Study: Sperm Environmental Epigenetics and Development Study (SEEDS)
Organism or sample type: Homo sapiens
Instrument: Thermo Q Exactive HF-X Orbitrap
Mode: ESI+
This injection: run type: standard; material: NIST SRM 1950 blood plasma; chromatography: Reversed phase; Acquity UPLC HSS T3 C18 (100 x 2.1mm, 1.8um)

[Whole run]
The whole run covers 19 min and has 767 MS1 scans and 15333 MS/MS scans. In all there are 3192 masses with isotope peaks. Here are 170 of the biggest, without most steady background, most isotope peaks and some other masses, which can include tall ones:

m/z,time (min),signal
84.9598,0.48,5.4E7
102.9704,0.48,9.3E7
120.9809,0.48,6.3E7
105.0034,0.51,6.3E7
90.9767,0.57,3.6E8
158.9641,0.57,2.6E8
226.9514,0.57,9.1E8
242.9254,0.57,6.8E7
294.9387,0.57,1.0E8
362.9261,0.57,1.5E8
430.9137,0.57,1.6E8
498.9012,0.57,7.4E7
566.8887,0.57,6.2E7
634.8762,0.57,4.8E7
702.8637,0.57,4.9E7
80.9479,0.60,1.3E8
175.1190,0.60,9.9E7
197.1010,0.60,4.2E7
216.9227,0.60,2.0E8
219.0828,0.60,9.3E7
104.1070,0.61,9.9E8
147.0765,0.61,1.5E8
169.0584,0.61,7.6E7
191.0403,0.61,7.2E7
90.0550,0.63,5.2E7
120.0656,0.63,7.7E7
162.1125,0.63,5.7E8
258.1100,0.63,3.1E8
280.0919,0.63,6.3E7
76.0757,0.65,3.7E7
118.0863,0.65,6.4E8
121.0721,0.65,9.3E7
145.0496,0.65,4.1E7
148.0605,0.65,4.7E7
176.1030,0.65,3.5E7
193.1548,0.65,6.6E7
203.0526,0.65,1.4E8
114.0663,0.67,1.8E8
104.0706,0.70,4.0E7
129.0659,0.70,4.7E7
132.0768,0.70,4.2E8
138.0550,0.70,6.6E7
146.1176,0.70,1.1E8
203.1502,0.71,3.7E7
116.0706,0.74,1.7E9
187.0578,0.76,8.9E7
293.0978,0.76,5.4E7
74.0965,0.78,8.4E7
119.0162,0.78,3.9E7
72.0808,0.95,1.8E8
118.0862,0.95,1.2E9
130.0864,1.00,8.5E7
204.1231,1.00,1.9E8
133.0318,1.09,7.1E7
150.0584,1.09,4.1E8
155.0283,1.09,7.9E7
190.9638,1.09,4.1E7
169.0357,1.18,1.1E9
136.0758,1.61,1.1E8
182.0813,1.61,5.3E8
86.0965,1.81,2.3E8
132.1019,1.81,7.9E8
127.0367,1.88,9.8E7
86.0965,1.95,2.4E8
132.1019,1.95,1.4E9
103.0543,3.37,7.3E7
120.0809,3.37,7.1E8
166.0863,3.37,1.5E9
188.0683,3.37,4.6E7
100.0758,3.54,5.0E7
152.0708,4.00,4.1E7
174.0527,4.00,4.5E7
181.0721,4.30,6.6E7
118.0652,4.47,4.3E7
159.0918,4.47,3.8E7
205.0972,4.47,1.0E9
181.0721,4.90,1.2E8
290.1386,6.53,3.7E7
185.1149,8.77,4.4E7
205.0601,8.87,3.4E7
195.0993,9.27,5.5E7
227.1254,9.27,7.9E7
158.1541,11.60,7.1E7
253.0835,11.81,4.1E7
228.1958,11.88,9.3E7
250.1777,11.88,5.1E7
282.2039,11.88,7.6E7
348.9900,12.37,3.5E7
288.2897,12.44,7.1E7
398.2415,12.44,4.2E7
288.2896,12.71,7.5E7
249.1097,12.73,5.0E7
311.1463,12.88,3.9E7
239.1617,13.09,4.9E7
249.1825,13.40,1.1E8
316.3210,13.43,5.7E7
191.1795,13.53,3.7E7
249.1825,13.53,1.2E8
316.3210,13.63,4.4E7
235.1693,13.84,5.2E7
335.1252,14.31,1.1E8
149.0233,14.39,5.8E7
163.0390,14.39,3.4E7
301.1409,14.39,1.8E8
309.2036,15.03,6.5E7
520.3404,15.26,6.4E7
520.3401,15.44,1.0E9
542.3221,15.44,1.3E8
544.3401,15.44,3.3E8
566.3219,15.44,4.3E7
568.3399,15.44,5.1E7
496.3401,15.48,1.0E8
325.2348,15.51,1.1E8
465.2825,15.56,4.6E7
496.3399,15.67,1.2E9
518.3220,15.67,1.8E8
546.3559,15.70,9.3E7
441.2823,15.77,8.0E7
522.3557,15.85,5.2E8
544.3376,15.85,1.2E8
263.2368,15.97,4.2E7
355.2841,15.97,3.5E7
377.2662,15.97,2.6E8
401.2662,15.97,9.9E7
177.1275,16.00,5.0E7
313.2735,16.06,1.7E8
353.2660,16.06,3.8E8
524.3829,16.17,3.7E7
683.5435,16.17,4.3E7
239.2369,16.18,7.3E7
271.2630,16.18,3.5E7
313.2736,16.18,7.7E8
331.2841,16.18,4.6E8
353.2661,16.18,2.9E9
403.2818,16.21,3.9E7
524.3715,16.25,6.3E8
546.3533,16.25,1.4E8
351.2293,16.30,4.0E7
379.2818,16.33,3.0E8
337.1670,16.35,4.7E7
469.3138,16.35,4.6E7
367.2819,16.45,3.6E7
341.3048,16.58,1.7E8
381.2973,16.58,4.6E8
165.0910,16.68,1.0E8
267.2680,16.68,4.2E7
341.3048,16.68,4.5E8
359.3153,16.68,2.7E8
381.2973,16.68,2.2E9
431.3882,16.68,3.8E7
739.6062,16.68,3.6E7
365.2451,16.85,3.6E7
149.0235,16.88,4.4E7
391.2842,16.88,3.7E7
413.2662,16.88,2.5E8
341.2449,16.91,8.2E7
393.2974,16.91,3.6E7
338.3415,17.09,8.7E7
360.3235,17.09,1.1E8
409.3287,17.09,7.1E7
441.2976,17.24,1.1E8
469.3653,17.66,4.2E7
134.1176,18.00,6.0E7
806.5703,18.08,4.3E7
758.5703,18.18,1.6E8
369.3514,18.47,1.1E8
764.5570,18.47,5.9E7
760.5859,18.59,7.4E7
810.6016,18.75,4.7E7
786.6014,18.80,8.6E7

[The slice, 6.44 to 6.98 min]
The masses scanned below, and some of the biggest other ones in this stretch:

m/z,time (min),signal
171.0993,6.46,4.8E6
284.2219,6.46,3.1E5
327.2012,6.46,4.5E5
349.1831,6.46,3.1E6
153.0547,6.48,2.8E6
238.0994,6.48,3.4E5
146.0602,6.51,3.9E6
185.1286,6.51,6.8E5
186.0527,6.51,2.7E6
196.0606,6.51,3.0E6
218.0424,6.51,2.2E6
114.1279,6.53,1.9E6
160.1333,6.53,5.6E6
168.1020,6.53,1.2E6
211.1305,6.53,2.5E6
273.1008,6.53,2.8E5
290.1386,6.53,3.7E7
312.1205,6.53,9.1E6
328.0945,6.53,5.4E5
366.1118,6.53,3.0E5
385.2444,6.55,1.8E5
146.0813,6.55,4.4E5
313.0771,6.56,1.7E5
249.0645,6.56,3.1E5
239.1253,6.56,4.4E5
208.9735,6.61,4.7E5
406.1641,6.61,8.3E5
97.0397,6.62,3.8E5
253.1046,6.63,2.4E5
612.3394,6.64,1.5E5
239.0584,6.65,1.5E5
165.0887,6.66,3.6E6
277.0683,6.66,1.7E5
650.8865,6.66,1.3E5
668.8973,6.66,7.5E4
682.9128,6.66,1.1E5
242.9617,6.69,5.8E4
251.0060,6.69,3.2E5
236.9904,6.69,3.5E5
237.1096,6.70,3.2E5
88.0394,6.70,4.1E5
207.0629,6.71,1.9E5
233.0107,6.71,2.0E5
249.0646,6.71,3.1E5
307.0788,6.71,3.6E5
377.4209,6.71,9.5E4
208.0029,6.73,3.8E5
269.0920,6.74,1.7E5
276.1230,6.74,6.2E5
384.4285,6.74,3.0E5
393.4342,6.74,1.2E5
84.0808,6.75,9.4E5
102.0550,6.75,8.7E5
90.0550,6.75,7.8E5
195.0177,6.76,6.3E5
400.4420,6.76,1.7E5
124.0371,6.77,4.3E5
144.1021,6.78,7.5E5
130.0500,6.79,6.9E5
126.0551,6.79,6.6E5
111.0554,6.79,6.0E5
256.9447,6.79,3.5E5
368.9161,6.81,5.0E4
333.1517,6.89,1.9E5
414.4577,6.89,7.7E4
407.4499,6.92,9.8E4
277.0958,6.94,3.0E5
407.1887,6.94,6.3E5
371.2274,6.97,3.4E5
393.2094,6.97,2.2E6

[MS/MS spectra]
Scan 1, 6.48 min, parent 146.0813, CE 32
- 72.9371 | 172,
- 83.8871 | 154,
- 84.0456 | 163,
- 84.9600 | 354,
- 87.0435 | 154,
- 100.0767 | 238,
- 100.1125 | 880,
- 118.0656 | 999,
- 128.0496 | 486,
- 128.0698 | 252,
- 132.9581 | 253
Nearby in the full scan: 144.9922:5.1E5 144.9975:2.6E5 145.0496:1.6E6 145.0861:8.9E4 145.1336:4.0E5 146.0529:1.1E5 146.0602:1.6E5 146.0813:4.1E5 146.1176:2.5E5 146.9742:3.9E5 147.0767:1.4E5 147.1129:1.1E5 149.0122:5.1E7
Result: Best ion formula, uncertain: C6H12NO3+. The spectrum may be mixed.

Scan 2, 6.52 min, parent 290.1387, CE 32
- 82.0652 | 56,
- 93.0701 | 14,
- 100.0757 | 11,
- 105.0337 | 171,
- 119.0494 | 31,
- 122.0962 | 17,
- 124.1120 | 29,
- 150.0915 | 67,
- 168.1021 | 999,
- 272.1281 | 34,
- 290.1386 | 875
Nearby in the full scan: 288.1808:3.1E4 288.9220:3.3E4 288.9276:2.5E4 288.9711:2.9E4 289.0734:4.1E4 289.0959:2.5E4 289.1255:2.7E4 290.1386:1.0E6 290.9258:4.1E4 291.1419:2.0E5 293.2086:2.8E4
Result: Putatively Benzoylecgonine (C16H19NO4, [M+H]+): CN1C2CCC1C(C(=O)O)C(OC(=O)c1ccccc1)C2 Regioisomers cannot be ruled out by MS2. (Benzene and substituted derivatives).
Fragment ions:
- 82.0652 C5H8N+
- 93.0701 C7H9+ (loss of C9H11NO4)
- 100.0757 C5H10NO+ (loss of C11H10O3)
- 105.0337 C7H5O+ benzoyl
- 119.0494 C8H7O+ (loss of C8H13NO3)
- 122.0962 C8H12N+ (loss of C8H8O4)
- 124.1120 C8H14N+ (loss of C8H6O4)
- 150.0915 C9H12NO+ (loss of C7H8O3)
- 168.1021 C9H14NO2+ from *C1CC2CCC(C1C(=O)O)N2C
- 272.1281 C16H18NO3+ (loss of H2O)
- 290.1386 C16H20NO4+ (precursor)

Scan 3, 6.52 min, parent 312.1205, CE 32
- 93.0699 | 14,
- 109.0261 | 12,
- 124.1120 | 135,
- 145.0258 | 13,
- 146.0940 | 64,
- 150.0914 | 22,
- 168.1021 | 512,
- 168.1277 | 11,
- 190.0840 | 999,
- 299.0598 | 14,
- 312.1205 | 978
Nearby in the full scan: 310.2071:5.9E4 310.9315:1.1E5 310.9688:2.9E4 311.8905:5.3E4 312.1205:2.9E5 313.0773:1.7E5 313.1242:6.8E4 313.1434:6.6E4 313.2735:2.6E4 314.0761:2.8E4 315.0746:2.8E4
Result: Appears at about the same time as scan 2, and together they fit one molecule, C16H19NO4, as [M+H]+ there and [M+Na]+ here. [M+Na]+ of C16H19NO4: Benzoylecgonine, CN1C2CCC1C(C(=O)O)C(OC(=O)c1ccccc1)C2. (p = 0.93). Class: Benzene and substituted derivatives.
Fragment ions:
- 124.1120 C8H14N+ (loss of C8H5NaO4)
- 146.0940 C8H13NNa+ (loss of C8H6O4)
- 168.1021 C9H14NO2+ from *C1CC2CCC(C1C(=O)O)N2C
- 190.0840 C9H13NNaO2+ (loss of C7H6O2)
- 312.1205 C16H19NNaO4+ (precursor)
Candidates for C16H19NO4 [M+Na]+, with the chance of each:
- Benzoylecgonine, CN1C2CCC1C(C(=O)O)C(OC(=O)c1ccccc1)C2 (0.93)
- none of these (0.07)

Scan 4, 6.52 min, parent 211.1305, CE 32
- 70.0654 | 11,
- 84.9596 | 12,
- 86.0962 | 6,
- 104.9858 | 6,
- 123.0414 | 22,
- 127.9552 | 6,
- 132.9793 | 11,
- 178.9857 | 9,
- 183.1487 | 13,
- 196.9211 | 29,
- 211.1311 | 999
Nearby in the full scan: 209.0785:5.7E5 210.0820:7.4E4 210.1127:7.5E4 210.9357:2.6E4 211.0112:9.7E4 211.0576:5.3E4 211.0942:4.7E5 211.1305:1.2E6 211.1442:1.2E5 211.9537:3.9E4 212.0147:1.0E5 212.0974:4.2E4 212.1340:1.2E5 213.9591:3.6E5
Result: Fragments with one fitting formula: 86.0962 C5H12N+. Often a marker: 86.0962 (leucine or isoleucine immonium); isomers are possible.

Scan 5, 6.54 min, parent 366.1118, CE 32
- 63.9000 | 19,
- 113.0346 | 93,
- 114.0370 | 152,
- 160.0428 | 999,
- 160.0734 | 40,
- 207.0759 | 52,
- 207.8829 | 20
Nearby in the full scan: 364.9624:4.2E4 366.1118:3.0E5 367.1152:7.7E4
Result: Ion C16H20N3O5S+, likely [M+H]+ of C16H19N3O5S; structure open. (p = 0.99). Class: Peptidomimetics.
Fragment ions:
- 113.0346 C4H5N2O2+
- 114.0370 C5H8NS+
- 160.0428 C6H10NO2S+
- 207.0759 C10H11N2O3+ (loss of C6H9NO2S)
Candidates for C16H19N3O5S [M+H]+, with the chance of each:
- amoxicillin diketopiperazine, CC1(C)SC(C2NC(=O)C(c3ccc(O)cc3)NC2=O)NC1C(=O)O (0.18)
- none of these (0.82)

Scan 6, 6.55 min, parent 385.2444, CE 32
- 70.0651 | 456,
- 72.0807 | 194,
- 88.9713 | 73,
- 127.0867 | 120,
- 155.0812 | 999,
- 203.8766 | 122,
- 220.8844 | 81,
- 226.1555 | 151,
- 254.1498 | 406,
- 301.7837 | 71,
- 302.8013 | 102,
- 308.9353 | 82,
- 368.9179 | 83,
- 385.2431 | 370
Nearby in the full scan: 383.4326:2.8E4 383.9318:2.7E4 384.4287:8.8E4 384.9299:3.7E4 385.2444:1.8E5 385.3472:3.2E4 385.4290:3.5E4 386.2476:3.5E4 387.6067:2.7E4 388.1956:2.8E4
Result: Ion C18H33N4O5+, likely [M+H]+ of C18H32N4O5; structure open. (p = 0.95). Class: Polypeptides.
Fragment ions:
- 70.0651 C4H8N+
- 72.0807 C4H10N+
- 127.0867 C6H11N2O+
- 155.0812 C7H11N2O2+
- 226.1555 C11H20N3O2+ (loss of C7H13NO3)
- 254.1498 C12H20N3O3+ (loss of C6H13NO2)
- 385.2431 C18H33N4O5+ (precursor)
Candidates for C18H32N4O5 [M+H]+, with the chance of each:
- CC(C)CC(NC(=O)C(NC(=O)CNC(=O)C1CCCN1)C(C)C)C(=O)O (in silico) (0.10)
- CCC(C)C(NC(=O)C(NC(=O)CNC(=O)C1CCCN1)C(C)C)C(=O)O (in silico) (0.07)
- none of these (0.83)

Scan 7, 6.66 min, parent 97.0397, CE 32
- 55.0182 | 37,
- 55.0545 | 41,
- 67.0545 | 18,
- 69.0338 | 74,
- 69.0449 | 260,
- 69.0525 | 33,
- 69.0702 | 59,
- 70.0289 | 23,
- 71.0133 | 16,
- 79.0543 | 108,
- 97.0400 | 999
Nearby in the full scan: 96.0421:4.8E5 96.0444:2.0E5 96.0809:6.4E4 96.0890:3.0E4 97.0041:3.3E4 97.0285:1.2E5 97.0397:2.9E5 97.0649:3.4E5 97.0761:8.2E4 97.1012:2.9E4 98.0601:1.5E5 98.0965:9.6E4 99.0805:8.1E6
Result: Ion C4H5N2O+, likely [M+H]+ of C4H4N2O; structure open. The spectrum may be mixed.

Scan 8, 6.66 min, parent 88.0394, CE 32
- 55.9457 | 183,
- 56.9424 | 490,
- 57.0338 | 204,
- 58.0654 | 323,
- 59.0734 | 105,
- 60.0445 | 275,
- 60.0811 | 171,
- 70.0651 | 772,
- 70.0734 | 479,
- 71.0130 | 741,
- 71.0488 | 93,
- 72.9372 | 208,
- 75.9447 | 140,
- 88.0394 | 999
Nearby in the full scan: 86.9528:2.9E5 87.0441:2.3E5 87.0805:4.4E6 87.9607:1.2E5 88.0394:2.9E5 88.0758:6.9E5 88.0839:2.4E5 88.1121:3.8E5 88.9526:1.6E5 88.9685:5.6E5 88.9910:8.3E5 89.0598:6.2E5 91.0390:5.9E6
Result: Ion C3H6NO2+, likely [M+H]+ of C3H5NO2; structure open. The spectrum may be mixed.

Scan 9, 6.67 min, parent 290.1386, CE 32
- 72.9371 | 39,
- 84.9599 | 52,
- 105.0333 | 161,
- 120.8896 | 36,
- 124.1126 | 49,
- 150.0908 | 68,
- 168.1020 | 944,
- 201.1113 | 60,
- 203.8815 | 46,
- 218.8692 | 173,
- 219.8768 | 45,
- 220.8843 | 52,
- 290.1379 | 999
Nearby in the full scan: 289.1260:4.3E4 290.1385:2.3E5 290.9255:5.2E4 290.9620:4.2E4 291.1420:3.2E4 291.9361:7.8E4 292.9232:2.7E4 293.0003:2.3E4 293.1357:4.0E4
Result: [M+H]+ of C16H19NO4, probably Benzoylecgonine, CN1C2CCC1C(C(=O)O)C(OC(=O)c1ccccc1)C2. (p = 0.86). Class: Benzene and substituted derivatives. Another ion of the same compound would help confirm this.
Fragment ions:
- 105.0333 C7H5O+ benzoyl
- 124.1126 C8H14N+ (loss of C8H6O4)
- 150.0908 C9H12NO+ (loss of C7H8O3)
- 168.1020 C9H14NO2+ from *C1CC2CCC(C1C(=O)O)N2C
- 290.1379 C16H20NO4+ (precursor)

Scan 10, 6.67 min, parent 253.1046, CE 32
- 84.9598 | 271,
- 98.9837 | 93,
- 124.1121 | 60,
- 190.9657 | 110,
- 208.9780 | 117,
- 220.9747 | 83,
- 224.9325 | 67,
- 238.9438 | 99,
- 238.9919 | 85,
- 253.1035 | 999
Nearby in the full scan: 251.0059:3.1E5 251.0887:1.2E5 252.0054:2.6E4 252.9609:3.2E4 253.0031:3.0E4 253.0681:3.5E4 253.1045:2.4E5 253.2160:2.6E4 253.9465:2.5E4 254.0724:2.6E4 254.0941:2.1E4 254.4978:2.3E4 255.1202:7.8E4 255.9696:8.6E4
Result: Likely inorganic or metal-containing ion. (p = 0.80)

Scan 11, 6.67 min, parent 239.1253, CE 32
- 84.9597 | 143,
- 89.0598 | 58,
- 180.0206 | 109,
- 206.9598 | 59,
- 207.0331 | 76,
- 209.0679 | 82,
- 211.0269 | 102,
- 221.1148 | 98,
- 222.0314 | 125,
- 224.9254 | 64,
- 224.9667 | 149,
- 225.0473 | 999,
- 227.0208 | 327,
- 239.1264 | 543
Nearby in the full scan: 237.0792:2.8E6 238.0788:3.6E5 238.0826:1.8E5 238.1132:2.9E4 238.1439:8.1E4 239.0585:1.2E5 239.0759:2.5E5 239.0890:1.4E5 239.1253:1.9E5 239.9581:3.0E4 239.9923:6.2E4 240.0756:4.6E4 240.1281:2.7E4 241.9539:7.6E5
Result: Likely siloxane background ion. (p = 0.95) The spectrum may be mixed.

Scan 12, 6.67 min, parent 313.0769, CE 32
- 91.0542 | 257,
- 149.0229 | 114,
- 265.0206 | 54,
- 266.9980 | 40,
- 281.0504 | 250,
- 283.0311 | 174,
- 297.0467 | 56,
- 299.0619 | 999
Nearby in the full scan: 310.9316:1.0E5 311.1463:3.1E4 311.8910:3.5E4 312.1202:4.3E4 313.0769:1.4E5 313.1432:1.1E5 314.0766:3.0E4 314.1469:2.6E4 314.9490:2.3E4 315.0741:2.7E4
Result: Losses from the precursor: CH4O to 281.0504. Fragments with one fitting formula: 91.0542 C7H7+. Often a marker: 91.0542 (benzyl or tropylium); isomers are possible.

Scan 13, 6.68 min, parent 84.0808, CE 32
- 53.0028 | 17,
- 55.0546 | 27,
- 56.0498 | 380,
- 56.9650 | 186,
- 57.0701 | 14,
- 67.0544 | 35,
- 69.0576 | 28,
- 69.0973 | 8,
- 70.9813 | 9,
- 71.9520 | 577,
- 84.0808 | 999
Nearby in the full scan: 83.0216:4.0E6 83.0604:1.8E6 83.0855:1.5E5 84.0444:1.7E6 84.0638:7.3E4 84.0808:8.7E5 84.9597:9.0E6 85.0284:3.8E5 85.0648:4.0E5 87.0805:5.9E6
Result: The ion is C5H10N+. The spectrum may be mixed.

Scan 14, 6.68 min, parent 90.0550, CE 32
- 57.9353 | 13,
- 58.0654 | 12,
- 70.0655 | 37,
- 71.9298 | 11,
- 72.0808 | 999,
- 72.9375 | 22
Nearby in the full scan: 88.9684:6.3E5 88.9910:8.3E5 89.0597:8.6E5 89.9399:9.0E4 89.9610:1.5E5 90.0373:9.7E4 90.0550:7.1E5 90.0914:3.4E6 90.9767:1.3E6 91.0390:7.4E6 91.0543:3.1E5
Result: Best ion formula, uncertain: C3H8NO2+. Much of the strong signal is not assigned to this ion. The spectrum may be mixed.

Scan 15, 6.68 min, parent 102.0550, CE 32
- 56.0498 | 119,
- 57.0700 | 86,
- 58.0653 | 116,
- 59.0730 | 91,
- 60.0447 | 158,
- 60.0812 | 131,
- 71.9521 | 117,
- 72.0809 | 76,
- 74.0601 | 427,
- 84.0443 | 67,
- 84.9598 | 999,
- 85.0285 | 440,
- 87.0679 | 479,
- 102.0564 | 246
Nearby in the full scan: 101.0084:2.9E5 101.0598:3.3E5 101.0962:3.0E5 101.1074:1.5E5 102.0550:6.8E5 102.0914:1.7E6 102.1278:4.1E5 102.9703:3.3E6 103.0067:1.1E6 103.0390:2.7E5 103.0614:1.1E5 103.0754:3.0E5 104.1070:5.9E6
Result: Ion C4H8NO2+, likely [M+H]+ of C4H7NO2; structure open. The spectrum may be mixed.

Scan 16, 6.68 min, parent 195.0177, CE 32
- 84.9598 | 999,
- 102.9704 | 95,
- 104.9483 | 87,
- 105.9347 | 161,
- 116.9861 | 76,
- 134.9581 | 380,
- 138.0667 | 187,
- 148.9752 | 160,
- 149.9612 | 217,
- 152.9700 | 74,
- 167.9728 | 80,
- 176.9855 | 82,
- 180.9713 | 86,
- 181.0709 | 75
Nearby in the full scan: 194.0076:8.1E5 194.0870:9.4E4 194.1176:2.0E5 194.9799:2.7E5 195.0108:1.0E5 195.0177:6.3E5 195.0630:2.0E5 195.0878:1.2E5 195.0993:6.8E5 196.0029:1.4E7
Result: Likely inorganic or metal-containing ion. (p = 0.80) The spectrum may be mixed.

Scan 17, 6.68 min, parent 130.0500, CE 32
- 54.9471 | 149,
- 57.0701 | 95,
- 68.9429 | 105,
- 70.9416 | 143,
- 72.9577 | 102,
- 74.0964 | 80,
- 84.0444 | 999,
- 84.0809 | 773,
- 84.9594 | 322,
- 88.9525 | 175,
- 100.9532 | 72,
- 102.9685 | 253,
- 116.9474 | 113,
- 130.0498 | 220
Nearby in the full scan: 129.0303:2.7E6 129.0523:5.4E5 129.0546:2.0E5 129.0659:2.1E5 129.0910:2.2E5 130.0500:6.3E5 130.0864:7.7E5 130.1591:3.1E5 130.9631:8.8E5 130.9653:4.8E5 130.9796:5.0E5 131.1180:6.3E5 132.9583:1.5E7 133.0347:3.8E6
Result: Tentatively glutamic acid, NC(CCC(=O)O)C(=O)O (C5H9NO4, [M+H-H2O]+). The spectrum may be mixed.

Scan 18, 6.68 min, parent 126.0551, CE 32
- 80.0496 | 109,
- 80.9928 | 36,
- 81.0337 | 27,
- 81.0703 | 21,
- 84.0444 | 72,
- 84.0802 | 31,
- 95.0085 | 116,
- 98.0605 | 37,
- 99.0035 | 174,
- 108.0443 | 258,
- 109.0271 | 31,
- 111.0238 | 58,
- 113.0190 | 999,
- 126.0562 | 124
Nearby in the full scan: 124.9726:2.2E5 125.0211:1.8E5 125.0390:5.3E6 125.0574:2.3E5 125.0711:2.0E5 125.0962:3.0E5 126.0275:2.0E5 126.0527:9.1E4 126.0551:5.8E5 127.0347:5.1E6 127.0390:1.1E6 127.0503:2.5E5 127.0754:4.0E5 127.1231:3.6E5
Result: Best ion formula, uncertain: C6H8NO2+. Much of the strong signal is not assigned to this ion. The spectrum may be mixed.

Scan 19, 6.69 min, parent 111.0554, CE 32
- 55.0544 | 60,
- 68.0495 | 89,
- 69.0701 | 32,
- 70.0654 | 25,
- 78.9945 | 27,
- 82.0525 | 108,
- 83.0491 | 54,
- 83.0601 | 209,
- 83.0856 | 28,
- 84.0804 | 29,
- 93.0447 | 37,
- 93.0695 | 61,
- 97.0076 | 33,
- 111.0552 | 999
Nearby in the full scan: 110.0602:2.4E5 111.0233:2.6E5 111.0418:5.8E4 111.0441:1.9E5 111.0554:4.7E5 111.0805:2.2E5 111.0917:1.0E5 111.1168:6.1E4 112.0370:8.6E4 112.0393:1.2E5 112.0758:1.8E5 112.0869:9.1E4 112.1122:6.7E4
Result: Ion C5H7N2O+, likely [M+H]+ of C5H6N2O; structure open. (p = 0.79) The spectrum may be mixed.
Fragment ions:
- 55.0544 C4H7+ (loss of CN2O)
- 68.0495 C4H6N+ (loss of HNCO)
- 83.0601 C4H7N2+ (loss of CO)
- 93.0447 C5H5N2+ (loss of H2O)
- 111.0552 C5H7N2O+ (precursor)
Candidates for C5H6N2O [M+H]+, with the chance of each:
- Imidazole-4-acetaldehyde, O=CCc1c[nH]cn1 (0.25)
- none of these (0.75)

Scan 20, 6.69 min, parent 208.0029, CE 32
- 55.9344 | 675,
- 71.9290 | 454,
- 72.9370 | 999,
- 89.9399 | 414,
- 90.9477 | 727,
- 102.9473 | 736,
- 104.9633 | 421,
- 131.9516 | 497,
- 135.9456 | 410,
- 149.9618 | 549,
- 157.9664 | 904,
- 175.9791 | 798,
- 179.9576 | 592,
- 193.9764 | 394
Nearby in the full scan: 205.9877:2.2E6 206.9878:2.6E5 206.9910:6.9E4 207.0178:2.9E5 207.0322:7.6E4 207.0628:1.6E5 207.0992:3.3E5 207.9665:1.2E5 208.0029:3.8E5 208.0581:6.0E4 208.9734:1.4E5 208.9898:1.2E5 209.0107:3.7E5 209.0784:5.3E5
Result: Likely inorganic or metal-containing ion. (p = 0.80)

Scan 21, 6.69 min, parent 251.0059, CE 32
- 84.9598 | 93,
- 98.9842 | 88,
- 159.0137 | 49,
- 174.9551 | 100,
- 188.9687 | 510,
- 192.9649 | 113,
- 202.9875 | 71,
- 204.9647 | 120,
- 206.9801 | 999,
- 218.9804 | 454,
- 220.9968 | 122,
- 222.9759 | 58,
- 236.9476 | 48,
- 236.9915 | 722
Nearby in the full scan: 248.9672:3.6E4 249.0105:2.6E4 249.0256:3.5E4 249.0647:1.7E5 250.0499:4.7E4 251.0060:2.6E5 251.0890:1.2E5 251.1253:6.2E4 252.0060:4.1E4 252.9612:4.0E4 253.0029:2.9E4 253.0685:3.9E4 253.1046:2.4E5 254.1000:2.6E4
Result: Likely inorganic or metal-containing ion. (p = 0.80)

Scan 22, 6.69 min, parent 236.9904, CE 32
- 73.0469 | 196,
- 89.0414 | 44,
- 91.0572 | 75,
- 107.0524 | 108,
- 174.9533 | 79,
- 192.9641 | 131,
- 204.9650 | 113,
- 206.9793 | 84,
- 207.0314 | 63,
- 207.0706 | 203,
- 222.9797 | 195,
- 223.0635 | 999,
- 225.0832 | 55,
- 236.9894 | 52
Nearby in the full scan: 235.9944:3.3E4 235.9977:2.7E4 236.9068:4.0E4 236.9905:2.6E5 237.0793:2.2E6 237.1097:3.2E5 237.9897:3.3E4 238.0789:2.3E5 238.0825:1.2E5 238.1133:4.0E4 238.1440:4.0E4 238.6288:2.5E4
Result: Likely siloxane background ion. (p = 0.95) The spectrum may be mixed.

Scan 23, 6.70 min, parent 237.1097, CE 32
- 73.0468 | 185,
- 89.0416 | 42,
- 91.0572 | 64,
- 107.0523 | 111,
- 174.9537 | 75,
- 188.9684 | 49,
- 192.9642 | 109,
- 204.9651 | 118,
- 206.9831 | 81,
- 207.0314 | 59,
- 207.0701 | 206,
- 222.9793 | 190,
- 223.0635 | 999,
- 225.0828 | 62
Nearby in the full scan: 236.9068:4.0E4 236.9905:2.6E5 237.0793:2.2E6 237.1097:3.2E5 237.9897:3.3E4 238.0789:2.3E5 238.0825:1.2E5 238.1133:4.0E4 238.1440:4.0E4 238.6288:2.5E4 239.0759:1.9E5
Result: Likely siloxane background ion. (p = 0.95) The spectrum may be mixed.

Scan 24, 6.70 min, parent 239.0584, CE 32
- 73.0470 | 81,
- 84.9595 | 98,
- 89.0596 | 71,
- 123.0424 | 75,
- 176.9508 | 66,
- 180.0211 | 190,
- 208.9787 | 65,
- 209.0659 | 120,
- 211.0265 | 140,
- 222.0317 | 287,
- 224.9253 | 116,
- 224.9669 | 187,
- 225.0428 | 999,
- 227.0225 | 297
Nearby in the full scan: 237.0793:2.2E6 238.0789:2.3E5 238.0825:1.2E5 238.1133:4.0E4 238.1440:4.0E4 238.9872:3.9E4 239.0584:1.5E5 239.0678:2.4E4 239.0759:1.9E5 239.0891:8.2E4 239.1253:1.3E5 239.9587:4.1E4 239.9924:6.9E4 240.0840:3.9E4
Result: Best ion formula, uncertain: C11H12ClN2O2+. This spectrum alone may not be enough to confirm it. (p = 0.61) The spectrum may be mixed.
Fragment ions:
- 180.0211 C9H7ClNO+ (loss of C2H5NO)
- 211.0265 C9H8ClN2O2+ (loss of C2H4)
- 222.0317 C11H9ClNO2+ (loss of NH3)
- 225.0428 C10H10ClN2O2+ (loss of CH2)
Candidates for C11H11ClN2O2 [M+H]+, with the chance of each:
- NC(Cc1c[nH]c2cc(Cl)ccc12)C(=O)O (0.15)
- NC(Cc1c[nH]c2c(Cl)cccc12)C(=O)O (0.06)
- 2-amino-3-(4-chloro-1H-indol-3-yl)propanoic acid, NC(Cc1c[nH]c2cccc(Cl)c12)C(=O)O (0.03)
- 5-chloro-dl-tryptophan, NC(Cc1c[nH]c2ccc(Cl)cc12)C(=O)O (0.03)
- none of these (0.73)

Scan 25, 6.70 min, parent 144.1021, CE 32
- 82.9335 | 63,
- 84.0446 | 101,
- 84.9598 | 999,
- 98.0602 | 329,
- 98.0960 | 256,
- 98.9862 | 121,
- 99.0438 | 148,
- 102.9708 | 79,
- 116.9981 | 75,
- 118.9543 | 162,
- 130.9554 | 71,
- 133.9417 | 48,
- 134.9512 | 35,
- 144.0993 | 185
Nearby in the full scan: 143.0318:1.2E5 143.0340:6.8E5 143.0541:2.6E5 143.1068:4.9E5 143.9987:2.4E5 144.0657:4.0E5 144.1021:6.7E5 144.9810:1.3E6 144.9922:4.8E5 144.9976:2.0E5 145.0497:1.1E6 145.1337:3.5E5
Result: The ion is C7H14NO2+. The spectrum may be mixed.

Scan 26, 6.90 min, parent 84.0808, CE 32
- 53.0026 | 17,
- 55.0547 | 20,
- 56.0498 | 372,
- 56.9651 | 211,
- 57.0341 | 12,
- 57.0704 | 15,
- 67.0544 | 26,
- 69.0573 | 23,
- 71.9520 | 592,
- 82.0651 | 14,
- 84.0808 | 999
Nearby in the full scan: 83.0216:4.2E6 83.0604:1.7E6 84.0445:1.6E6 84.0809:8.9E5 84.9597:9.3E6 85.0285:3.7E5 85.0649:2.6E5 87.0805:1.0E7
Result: The ion is C5H10N+. The spectrum may be mixed.

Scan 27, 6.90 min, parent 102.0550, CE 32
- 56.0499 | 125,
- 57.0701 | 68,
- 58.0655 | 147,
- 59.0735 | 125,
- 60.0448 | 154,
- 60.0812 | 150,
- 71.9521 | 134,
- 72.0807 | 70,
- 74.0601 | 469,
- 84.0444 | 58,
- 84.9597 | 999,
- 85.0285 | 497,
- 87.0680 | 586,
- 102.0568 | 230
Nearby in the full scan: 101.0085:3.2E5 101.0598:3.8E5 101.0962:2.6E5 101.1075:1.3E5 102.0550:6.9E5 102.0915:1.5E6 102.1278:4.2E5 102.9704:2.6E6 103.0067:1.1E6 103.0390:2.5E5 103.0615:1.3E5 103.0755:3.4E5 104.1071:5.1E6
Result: Ion C4H8NO2+, likely [M+H]+ of C4H7NO2; structure open. The spectrum may be mixed.

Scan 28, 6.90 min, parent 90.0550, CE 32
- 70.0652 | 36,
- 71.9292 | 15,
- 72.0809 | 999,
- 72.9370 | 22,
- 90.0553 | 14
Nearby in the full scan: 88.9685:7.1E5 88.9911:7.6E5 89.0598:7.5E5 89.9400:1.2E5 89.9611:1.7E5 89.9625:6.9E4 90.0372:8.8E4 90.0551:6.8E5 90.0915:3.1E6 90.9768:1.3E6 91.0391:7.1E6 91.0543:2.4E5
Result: The ion is C3H8NO2+. Much of the strong signal is not assigned to this ion. The spectrum may be mixed.

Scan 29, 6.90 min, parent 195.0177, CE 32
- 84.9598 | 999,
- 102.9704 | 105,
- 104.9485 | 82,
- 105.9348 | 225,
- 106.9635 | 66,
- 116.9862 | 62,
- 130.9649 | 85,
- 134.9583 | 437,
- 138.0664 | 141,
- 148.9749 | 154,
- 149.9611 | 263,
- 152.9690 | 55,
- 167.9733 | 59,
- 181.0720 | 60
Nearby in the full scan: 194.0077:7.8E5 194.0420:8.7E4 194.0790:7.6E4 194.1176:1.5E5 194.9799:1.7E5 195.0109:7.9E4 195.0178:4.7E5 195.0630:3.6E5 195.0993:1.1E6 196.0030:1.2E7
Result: Likely inorganic or metal-containing ion. (p = 0.80) The spectrum may be mixed.

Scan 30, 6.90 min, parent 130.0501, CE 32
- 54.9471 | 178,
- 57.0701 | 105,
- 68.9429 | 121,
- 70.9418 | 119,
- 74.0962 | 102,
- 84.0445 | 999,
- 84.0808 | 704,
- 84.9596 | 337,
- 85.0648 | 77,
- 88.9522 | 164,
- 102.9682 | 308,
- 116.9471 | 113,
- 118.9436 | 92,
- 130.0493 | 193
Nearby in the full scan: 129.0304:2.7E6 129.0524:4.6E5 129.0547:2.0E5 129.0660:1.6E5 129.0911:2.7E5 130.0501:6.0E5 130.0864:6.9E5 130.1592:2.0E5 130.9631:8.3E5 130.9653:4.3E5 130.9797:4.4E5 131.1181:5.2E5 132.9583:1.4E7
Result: [M+H-H2O]+ of C5H9NO4, probably glutamic acid, NC(CCC(=O)O)C(=O)O. The spectrum may be mixed.

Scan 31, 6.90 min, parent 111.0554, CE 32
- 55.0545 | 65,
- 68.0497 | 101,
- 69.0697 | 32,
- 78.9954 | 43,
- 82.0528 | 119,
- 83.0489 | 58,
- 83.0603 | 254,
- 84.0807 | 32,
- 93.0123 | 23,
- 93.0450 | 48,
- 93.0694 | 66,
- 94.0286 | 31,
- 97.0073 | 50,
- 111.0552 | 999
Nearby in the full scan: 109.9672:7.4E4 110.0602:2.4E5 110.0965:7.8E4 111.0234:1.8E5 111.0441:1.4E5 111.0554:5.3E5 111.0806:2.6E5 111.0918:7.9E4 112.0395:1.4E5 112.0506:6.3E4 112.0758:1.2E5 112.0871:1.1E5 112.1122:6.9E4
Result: Ion C5H7N2O+, likely [M+H]+ of C5H6N2O; structure open. (p = 0.80) The spectrum may be mixed.
Fragment ions:
- 55.0545 C4H7+ (loss of CN2O)
- 68.0497 C4H6N+ (loss of HNCO)
- 83.0603 C4H7N2+ (loss of CO)
- 93.0450 C5H5N2+ (loss of H2O)
- 94.0286 C5H4NO+ (loss of NH3)
- 111.0552 C5H7N2O+ (precursor)
Candidates for C5H6N2O [M+H]+, with the chance of each:
- Imidazole-4-acetaldehyde, O=CCc1c[nH]cn1 (0.25)
- none of these (0.75)

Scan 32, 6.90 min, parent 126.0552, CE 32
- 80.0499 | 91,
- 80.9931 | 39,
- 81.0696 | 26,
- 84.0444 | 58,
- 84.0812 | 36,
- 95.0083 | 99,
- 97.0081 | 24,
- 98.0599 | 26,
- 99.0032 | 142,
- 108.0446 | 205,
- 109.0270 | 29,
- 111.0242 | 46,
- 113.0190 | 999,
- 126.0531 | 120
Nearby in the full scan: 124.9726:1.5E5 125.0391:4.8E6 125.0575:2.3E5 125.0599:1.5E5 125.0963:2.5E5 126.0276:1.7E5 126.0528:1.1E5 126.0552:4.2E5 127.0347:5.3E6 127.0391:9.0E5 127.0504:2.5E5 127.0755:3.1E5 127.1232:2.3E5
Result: Best ion formula, uncertain: C6H8NO2+. Much of the strong signal is not assigned to this ion. The spectrum may be mixed.

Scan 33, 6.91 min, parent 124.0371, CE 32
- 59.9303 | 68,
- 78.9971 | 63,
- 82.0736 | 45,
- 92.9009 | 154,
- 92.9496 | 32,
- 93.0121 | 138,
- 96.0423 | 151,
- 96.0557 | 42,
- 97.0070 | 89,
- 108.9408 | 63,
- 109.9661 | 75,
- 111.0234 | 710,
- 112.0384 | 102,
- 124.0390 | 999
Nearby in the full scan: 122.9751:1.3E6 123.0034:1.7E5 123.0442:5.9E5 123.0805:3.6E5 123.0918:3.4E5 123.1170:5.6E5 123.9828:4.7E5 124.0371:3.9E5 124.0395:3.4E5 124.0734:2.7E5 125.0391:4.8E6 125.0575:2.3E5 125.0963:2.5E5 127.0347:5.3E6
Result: No annotation. The spectrum may be mixed.

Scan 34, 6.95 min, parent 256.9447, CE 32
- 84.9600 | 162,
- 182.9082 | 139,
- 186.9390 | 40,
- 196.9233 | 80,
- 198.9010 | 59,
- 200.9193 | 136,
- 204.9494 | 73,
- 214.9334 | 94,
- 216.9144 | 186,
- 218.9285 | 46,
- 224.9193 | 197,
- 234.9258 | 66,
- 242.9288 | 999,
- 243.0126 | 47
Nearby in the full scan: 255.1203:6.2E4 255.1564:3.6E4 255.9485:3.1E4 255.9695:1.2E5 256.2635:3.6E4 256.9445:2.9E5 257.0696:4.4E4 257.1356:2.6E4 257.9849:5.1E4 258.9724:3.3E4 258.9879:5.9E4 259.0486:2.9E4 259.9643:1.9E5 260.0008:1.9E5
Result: Likely inorganic or metal-containing ion. (p = 0.80)

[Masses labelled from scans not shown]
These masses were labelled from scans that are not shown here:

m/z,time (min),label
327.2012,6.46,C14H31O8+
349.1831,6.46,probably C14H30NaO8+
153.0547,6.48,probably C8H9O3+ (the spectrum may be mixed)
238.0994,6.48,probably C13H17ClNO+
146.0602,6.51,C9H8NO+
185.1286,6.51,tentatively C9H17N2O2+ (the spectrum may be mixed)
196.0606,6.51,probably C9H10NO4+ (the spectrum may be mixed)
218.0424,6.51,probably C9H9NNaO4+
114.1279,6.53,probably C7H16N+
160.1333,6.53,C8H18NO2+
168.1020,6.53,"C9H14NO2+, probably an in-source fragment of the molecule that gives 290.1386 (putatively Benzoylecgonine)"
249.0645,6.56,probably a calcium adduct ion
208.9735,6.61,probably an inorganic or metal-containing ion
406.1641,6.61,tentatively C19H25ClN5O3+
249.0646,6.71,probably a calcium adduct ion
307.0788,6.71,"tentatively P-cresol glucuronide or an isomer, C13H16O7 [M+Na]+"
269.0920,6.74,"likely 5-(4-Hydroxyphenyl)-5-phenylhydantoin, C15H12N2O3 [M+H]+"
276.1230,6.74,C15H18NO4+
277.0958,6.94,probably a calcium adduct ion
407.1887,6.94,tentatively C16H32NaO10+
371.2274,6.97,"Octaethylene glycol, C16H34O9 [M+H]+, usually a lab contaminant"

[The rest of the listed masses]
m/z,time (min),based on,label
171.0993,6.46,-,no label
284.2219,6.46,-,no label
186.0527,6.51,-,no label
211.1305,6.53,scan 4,no label
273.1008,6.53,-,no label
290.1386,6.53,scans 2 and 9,"putatively Benzoylecgonine, C16H19NO4 [M+H]+"
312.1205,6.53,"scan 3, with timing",probably [M+Na]+ of the molecule that gives 290.1386 (putatively Benzoylecgonine)
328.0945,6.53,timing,probably [M+K]+ of the molecule that gives 290.1386 (putatively Benzoylecgonine)
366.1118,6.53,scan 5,probably C16H19N3O5S [M+H]+
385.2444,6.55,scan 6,probably C18H32N4O5 [M+H]+
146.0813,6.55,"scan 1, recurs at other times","tentatively C6H12NO3+ (the spectrum may be mixed) (perhaps background, or a peak's tail)"
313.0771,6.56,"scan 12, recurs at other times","no label (perhaps background, or a peak's tail)"
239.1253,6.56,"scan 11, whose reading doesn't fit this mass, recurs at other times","no label (perhaps background, or a peak's tail)"
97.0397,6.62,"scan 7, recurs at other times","probably C4H4N2O [M+H]+ (the spectrum may be mixed) (perhaps background, or a peak's tail)"
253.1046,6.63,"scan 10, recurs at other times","probably an inorganic or metal-containing ion (perhaps background, or a peak's tail)"
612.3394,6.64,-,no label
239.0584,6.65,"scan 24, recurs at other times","tentatively C11H12ClN2O2+ (the spectrum may be mixed) (perhaps background, or a peak's tail)"
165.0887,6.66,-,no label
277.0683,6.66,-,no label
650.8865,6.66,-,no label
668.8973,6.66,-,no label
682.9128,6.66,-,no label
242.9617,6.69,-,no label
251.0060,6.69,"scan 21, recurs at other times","probably an inorganic or metal-containing ion (perhaps background, or a peak's tail)"
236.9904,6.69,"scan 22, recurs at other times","probably a siloxane background ion (perhaps background, or a peak's tail)"
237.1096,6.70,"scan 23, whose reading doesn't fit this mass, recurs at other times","no label (perhaps background, or a peak's tail)"
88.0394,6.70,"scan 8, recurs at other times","probably C3H5NO2 [M+H]+ (the spectrum may be mixed) (perhaps background, or a peak's tail)"
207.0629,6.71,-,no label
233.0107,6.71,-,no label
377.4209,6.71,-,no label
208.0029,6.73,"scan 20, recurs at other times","probably an inorganic or metal-containing ion (perhaps background, or a peak's tail)"
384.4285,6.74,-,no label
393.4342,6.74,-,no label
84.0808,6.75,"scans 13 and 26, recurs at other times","probably C5H10N+ (the spectrum may be mixed) (perhaps background, or a peak's tail)"
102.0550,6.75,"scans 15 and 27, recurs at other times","probably C4H7NO2 [M+H]+ (the spectrum may be mixed) (perhaps background, or a peak's tail)"
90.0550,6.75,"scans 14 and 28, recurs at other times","tentatively C3H8NO2+ (the spectrum may be mixed) (perhaps background, or a peak's tail)"
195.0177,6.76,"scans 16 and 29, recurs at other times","probably an inorganic or metal-containing ion (perhaps background, or a peak's tail)"
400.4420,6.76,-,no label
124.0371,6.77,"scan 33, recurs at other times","no label (perhaps background, or a peak's tail)"
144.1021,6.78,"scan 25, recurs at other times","probably C7H14NO2+ (the spectrum may be mixed) (perhaps background, or a peak's tail)"
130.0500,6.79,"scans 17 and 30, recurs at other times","likely glutamic acid, C5H9NO4 [M+H-H2O]+ (the spectrum may be mixed) (perhaps background, or a peak's tail)"
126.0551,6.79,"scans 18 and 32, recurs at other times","tentatively C6H8NO2+ (the spectrum may be mixed) (perhaps background, or a peak's tail)"
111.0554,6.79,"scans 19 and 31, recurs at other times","probably C5H6N2O [M+H]+ (the spectrum may be mixed) (perhaps background, or a peak's tail)"
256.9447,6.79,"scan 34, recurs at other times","probably an inorganic or metal-containing ion (perhaps background, or a peak's tail)"
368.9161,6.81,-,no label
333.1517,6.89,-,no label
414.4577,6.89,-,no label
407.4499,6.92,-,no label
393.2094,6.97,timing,"probably [M+Na]+ of the molecule that gives 371.2274 (Octaethylene glycol), usually a lab contaminant"

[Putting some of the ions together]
- At 6.53 min, 4 masses probably come from one molecule, putatively Benzoylecgonine (C16H19NO4): 290.1386 [M+H]+, 312.1205 [M+Na]+, 328.0945 [M+K]+ and 168.1020 fragment.
- At 6.97 min, 2 masses probably come from one molecule, Octaethylene glycol (C16H34O9), usually a lab contaminant: 371.2274 [M+H]+ and 393.2094 [M+Na]+.